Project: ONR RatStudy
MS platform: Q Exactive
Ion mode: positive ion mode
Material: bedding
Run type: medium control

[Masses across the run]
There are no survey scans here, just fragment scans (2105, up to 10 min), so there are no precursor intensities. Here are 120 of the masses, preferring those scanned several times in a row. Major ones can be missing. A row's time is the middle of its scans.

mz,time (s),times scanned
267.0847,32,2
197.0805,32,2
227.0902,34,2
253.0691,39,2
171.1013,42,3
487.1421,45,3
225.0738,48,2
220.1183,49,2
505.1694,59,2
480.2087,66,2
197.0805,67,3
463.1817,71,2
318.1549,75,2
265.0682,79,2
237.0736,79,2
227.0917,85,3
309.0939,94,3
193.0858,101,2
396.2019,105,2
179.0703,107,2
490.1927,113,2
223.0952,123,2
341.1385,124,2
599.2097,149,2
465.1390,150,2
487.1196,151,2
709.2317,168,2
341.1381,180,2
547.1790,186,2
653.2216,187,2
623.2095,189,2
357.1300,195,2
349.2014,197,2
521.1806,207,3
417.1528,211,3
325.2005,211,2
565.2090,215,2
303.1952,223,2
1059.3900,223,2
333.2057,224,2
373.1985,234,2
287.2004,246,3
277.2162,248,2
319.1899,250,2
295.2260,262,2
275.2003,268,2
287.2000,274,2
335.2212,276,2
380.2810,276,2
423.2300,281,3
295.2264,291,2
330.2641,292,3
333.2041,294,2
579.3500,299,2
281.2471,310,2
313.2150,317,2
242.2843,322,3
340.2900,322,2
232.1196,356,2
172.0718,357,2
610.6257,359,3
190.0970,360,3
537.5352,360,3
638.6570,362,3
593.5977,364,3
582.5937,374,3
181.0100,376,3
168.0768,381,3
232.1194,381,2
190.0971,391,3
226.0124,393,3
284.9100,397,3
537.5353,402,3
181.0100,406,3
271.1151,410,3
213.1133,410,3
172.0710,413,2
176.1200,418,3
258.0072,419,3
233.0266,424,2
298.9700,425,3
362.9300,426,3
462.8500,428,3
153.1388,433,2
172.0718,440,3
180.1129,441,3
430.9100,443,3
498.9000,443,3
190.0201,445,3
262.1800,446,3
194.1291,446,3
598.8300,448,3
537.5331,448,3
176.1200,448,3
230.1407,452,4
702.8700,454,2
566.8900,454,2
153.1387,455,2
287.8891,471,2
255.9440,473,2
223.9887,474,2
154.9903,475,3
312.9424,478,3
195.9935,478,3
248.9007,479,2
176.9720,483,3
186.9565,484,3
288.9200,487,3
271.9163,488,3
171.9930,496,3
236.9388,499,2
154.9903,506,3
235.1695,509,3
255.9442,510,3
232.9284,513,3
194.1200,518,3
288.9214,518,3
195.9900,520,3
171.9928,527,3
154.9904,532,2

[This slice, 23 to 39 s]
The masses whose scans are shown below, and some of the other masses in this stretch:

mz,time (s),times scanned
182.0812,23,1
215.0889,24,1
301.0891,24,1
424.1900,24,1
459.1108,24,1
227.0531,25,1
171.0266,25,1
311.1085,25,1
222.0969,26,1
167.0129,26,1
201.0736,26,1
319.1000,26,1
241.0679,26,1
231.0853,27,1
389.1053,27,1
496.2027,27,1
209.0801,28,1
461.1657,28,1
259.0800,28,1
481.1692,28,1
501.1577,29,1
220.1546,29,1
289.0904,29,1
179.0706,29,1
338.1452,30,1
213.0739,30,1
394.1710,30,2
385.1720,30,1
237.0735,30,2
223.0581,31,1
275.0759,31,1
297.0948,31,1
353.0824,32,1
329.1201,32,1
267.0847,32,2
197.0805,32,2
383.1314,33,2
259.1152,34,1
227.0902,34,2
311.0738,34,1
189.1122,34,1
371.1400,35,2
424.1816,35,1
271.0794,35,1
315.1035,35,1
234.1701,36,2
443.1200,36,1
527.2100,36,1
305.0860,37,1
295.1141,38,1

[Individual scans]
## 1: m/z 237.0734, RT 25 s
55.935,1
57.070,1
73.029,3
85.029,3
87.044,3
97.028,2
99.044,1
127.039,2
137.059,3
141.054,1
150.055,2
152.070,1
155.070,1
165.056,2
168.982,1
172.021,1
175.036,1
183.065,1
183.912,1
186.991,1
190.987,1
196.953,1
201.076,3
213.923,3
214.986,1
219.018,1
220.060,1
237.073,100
Ion formula probably C10H14NaO5+.
Fragment ions:
237.073: C10H14NaO5+ (precursor)
201.076: C9H13O5+ loss of CHNa
183.065: C9H11O4+ loss of CH3NaO
175.036: C8H8NaO3+ loss of C2H6O2
165.056: C9H9O3+
155.070: C8H11O3+ loss of C2H3NaO2
141.054: C7H9O3+ loss of C3H5NaO2
137.059: C8H9O2+
127.039: C6H7O3+
99.044: C5H7O2+
97.028: C5H5O2+
87.044: C4H7O2+
85.029: C4H5O2+
73.029: C3H5O2+
57.070: C4H9+

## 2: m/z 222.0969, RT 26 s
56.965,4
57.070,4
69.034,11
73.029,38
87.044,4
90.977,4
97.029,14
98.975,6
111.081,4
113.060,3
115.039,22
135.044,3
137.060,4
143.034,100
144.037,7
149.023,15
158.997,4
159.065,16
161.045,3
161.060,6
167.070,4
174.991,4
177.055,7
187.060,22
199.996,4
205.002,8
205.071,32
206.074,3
Likely formula C8H12O6 ([M+NH4]+, ion C8H16NO6+).
Fragment ions:
205.071: C8H13O6+ loss of NH3
187.060: C8H11O5+ loss of H2O + NH3
159.065: C7H11O4+ loss of CH5NO2
143.034: C6H7O4+
115.039: C5H7O3+
97.029: C5H5O2+
87.044: C4H7O2+
73.029: C3H5O2+
69.034: C4H5O+

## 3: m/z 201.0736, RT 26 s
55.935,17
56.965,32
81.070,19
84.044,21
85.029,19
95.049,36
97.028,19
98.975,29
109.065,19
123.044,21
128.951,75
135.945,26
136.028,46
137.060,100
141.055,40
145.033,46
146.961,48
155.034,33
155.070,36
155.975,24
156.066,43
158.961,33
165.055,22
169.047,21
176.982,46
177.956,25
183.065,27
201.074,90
Ion formula probably C7H14NaO5+. This spectrum alone may not be enough to confirm it. Some main peaks are unassigned, so the spectrum may be mixed.

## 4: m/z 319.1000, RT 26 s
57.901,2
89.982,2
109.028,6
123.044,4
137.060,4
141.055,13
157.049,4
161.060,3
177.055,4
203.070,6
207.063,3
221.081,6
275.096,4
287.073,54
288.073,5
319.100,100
Formula candidates: C17H19O4S+, score 0.51. Top candidate: [M+H]+ of C17H18O4S. If C17H19O4S+: fragments: 287.073 C16H15O3S+, 221.081 C12H13O4+, 203.070 C12H11O3+, 177.055 C10H9O3+, 161.060 C10H9O2+, 157.049 C7H9O4+, 141.055 C7H9O3+, 137.060 C8H9O2+, 123.044 C7H7O2+, 109.028 C6H5O2+. Mass differences fit CH4O to 287.073.

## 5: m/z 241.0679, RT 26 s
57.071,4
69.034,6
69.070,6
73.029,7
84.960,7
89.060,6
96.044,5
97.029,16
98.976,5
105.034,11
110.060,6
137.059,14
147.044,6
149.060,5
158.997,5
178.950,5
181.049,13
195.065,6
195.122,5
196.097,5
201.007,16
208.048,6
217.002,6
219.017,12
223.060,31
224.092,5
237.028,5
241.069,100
Ion formula probably C9H14NaO6+. A better scan would help confirm this.

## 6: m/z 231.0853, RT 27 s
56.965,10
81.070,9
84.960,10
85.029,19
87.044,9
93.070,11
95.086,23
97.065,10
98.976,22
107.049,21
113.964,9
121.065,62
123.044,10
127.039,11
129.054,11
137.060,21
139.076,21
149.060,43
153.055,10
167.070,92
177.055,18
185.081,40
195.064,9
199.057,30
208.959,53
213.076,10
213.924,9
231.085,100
Mass differences fit H2O to 213.076, CH2O2 to 185.081, CH2O2 + H2O to 167.070. Small ions: 153.055 C8H9O3+, 95.086 C7H11+, 93.070 C7H9+, 87.044 C4H7O2+, 85.029 C4H5O2+, 81.070 C6H9+.

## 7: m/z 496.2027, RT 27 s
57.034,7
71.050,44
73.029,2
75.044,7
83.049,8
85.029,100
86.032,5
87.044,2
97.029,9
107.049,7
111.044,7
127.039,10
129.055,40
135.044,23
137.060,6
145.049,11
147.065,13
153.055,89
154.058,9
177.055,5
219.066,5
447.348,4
Likely formula C20H30O13 ([M+NH4]+, ion C20H34NO13+). Class: Organooxygen compounds.
Fragment ions:
219.066: C12H11O4+
177.055: C10H9O3+
153.055: C8H9O3+
147.065: C6H11O4+
145.049: C6H9O4+
137.060: C8H9O2+
135.044: C8H7O2+
129.055: C6H9O3+
127.039: C6H7O3+
111.044: C6H7O2+
107.049: C7H7O+
97.029: C5H5O2+
85.029: C4H5O2+
83.049: C5H7O+
75.044: C3H7O2+
71.050: C4H7O+
57.034: C3H5O+

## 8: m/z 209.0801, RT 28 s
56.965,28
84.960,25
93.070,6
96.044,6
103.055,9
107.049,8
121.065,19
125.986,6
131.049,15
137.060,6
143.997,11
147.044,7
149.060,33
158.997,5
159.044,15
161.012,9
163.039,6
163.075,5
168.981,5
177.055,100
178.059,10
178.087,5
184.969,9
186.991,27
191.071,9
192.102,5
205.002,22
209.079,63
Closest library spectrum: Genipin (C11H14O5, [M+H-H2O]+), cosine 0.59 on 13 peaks; too weak to name it. Formula candidates: C11H13O4+, score 0.74. If C11H13O4+: assigned ions: 191.071 C11H11O3+, 177.055 C10H9O3+, 163.075 C10H11O2+, 163.039 C9H7O3+, 159.044 C10H7O2+, 149.060 C9H9O2+, 147.044 C9H7O2+, 137.060 C8H9O2+, 131.049 C9H7O+, 121.065 C8H9O+, 107.049 C7H7O+, 103.055 C8H7+, 93.070 C7H9+. Mass differences fit CH4O to 177.055, C2H4O2 to 149.060.

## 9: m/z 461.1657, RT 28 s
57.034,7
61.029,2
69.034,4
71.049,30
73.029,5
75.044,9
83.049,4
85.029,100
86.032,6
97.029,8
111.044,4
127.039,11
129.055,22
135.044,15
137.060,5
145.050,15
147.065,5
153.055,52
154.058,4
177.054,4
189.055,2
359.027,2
Appears at about the same time as scan 7, and together they fit one molecule, C20H30O13, as [M+NH4]+ there and [M+H-H2O]+ here. That would make the ion C20H29O12+.
Fragment ions:
189.055: C11H9O3+
177.054: C10H9O3+
153.055: C8H9O3+
137.060: C8H9O2+
135.044: C8H7O2+
129.055: C6H9O3+
127.039: C6H7O3+
111.044: C6H7O2+
97.029: C5H5O2+
85.029: C4H5O2+
83.049: C5H7O+
75.044: C3H7O2+
73.029: C3H5O2+
71.049: C4H7O+
69.034: C4H5O+
61.029: C2H5O2+
57.034: C3H5O+

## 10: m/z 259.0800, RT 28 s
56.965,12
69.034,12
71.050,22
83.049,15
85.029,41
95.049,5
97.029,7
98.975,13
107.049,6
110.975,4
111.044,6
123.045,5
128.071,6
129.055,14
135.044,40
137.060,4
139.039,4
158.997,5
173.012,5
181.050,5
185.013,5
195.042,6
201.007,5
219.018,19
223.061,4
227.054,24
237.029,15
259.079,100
Mass differences fit CH4O to 227.054. Small ions: 139.039 C7H7O3+, 123.045 C7H7O2+, 85.029 C4H5O2+, 71.050 C4H7O+, 69.034 C4H5O+.

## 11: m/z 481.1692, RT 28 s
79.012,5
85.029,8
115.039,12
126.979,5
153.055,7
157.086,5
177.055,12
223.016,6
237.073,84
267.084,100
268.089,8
Small ions: 115.039 C5H7O3+, 85.029 C4H5O2+.

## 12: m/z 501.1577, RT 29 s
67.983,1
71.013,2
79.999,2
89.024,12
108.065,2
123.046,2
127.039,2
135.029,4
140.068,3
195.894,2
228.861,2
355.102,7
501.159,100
Elutes with scan 7, and together they fit one molecule, C20H30O13, as [M+NH4]+ there and [M+Na]+ here. That would make the ion C20H30NaO13+.
Fragment ions:
501.159: C20H30NaO13+ (precursor)
135.029: C4H7O5+
127.039: C6H7O3+
89.024: C3H5O3+
71.013: C3H3O2+

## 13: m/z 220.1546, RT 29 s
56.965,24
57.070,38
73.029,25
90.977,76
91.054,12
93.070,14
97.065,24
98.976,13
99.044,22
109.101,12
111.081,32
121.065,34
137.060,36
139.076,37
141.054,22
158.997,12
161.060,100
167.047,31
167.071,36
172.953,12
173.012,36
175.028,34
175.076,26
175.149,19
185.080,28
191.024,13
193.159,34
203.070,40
Ion formula probably C10H22NO4+. A better scan would help confirm this. Some main peaks are unassigned, so the spectrum may be mixed.

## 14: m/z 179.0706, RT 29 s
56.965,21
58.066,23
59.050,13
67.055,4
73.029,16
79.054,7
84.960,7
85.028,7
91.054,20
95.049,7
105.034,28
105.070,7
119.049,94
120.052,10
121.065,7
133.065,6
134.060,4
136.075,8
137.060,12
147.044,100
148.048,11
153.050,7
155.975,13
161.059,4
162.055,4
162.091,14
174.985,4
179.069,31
Tentatively Methyl 4-hydroxycinnamate, COC(=O)C=Cc1ccc(O)cc1 (C10H10O3, [M+H]+). A better scan would help confirm this.
Fragment ions:
179.069: C10H11O3+ (precursor)
161.059: C10H9O2+ loss of H2O
147.044: C9H7O2+ loss of CH4O
137.060: C8H9O2+ loss of C2H2O
133.065: C9H9O+ loss of CH2O2
121.065: C8H9O+ loss of C2H2O2
119.049: C8H7O+ loss of C2H4O2
105.070: C8H9+ loss of C2H2O3
105.034: C7H5O+ loss of C3H6O2
95.049: C6H7O+ loss of C4H4O2
91.054: C7H7+ loss of C3H4O3
85.028: C4H5O2+ loss of C6H6O
79.054: C6H7+
73.029: C3H5O2+
67.055: C5H7+
59.050: C3H7O+
Candidates for C10H10O3 [M+H]+, with the chance of each:
Methyl 4-hydroxycinnamate, COC(=O)C=Cc1ccc(O)cc1, p=0.54
methyl 3-(oxepin-4-yl)prop-2-enoate, COC(=O)C=CC1=CC=COC=C1, p=0.11
methyl (2E,4E)-5-(furan-3-yl)penta-2,4-dienoate, COC(=O)C=CC=Cc1ccoc1, p=0.05
something else, p=0.30

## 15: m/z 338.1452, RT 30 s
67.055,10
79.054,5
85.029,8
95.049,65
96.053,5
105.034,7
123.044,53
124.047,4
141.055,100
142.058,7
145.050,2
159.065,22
Likely formula C13H20O9 ([M+NH4]+, ion C13H24NO9+).
Fragment ions:
159.065: C7H11O4+
141.055: C7H9O3+
123.044: C7H7O2+
105.034: C7H5O+
95.049: C6H7O+
85.029: C4H5O2+
79.054: C6H7+
67.055: C5H7+

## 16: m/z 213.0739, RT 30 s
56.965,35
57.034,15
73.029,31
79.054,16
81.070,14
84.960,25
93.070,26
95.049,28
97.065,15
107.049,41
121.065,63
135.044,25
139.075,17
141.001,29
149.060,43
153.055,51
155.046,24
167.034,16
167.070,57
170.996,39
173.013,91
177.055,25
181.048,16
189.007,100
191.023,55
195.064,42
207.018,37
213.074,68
Mass differences fit H2O to 195.064, CH4O to 181.048. Small ions: 93.070 C7H9+, 81.070 C6H9+, 73.029 C3H5O2+, 57.034 C3H5O+.

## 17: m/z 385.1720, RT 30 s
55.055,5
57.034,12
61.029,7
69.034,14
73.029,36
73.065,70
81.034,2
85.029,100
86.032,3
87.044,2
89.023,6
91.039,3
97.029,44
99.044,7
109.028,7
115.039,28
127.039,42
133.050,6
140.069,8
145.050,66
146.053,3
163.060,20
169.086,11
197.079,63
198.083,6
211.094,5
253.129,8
Likely formula C15H28O11 ([M+H]+, ion C15H29O11+).
Fragment ions:
253.129: C10H21O7+
169.086: C9H13O3+
163.060: C6H11O5+
145.050: C6H9O4+
133.050: C5H9O4+
127.039: C6H7O3+
115.039: C5H7O3+
109.028: C6H5O2+
99.044: C5H7O2+
97.029: C5H5O2+
89.023: C3H5O3+
85.029: C4H5O2+
73.065: C4H9O+
73.029: C3H5O2+
69.034: C4H5O+
61.029: C2H5O2+
57.034: C3H5O+
55.055: C4H7+

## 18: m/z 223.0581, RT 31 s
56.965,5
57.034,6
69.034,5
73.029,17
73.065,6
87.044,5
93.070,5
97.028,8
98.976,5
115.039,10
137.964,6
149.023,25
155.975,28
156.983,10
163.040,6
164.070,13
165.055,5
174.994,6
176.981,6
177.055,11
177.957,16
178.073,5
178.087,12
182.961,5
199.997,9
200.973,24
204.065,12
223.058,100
Ion formula probably C9H12NaO5+. This ion alone may not settle the call.

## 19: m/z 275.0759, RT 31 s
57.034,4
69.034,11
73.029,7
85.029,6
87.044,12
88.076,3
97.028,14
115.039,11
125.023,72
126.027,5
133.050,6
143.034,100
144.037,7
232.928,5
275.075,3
Likely formula C11H14O8 ([M+H]+, ion C11H15O8+).
Fragment ions:
275.075: C11H15O8+ (precursor)
143.034: C6H7O4+
133.050: C5H9O4+
125.023: C6H5O3+
115.039: C5H7O3+
97.028: C5H5O2+
87.044: C4H7O2+
85.029: C4H5O2+
73.029: C3H5O2+
69.034: C4H5O+
57.034: C3H5O+

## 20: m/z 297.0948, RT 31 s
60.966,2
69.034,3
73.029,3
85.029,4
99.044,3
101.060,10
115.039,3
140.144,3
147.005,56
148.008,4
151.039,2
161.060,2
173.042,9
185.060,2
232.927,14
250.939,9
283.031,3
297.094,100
Formula candidates: C12H18NaO7+, score 0.30. Small ions: 85.029 C4H5O2+, 73.029 C3H5O2+, 69.034 C4H5O+.

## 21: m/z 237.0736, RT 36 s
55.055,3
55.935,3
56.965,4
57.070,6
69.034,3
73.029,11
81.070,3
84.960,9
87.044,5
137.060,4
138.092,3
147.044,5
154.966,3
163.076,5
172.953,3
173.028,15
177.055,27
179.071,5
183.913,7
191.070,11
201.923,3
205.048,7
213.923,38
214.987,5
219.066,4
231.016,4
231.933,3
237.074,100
Ion formula probably C10H14NaO5+. This ion alone may not settle the call.

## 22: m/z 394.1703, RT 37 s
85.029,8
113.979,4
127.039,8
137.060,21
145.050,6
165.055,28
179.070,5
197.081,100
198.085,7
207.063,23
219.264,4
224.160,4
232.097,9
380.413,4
Likely formula C16H24O10 ([M+NH4]+, ion C16H28NO10+).
Fragment ions:
232.097: C13H14NO3+
197.081: C10H13O4+
179.070: C10H11O3+
165.055: C9H9O3+
145.050: C6H9O4+
137.060: C8H9O2+
127.039: C6H7O3+
85.029: C4H5O2+
Candidates for C16H24O10 [M+NH4]+, with the chance of each:
Guaiacylglycerol 2-glucoside, COc1cc(C(O)C(CO)OC2OC(CO)C(O)C(O)C2O)ccc1O, p=0.06
COc1cc(C(O)C(O)CO)ccc1OC1OC(CO)C(O)C(O)C1O, p=0.06
something else, p=0.88

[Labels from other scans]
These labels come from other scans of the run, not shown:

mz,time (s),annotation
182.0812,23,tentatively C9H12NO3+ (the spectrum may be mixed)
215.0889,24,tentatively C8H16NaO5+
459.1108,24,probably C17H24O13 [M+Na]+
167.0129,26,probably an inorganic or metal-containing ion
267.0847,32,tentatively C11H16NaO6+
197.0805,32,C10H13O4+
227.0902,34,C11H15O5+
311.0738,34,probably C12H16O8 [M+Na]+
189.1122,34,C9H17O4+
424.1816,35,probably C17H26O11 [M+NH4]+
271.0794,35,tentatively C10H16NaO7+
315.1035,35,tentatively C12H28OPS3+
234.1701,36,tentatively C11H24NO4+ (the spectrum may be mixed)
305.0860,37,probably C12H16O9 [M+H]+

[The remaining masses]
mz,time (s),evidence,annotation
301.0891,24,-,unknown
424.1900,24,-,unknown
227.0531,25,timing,probably [M+Na]+ of the molecule that gives 222.0969 (C8H12O6)
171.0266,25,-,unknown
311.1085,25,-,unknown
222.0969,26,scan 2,probably C8H12O6 [M+NH4]+
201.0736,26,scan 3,tentatively C7H14NaO5+ (the spectrum may be mixed)
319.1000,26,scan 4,unknown
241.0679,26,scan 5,tentatively C9H14NaO6+
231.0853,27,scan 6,unknown
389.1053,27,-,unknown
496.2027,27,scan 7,probably C20H30O13 [M+NH4]+
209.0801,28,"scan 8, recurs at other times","unknown (perhaps background, or a peak's tail)"
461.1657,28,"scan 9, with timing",probably [M+H-H2O]+ of the molecule that gives 496.2027 (C20H30O13)
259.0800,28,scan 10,unknown
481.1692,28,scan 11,unknown
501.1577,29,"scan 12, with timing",probably [M+Na]+ of the molecule that gives 496.2027 (C20H30O13)
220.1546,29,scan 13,tentatively C10H22NO4+ (the spectrum may be mixed)
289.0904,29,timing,probably [M+H]+ of the molecule that gives 311.0738 (C12H16O8)
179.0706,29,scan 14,"tentatively Methyl 4-hydroxycinnamate, C10H10O3 [M+H]+"
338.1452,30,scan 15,probably C13H20O9 [M+NH4]+
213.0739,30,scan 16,unknown
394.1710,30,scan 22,probably C16H24O10 [M+NH4]+
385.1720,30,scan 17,probably C15H28O11 [M+H]+
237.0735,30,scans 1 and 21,tentatively C10H14NaO5+
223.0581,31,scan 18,tentatively C9H12NaO5+
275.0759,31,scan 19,probably C11H14O8 [M+H]+
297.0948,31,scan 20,unknown
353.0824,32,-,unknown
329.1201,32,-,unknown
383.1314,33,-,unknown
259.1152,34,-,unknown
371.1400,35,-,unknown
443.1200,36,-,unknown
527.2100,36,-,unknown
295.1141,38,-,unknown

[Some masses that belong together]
- At 26 s, 2 masses probably come from one molecule, C8H12O6: 222.0969 [M+NH4]+ and 227.0531 [M+Na]+.
- At 27 s, 3 masses probably come from one molecule, C20H30O13: 496.2027 [M+NH4]+, 501.1577 [M+Na]+ and 461.1657 [M+H-H2O]+.
- At 34 s, 2 masses probably come from one molecule, C12H16O8: 311.0738 [M+Na]+ and 289.0904 [M+H]+.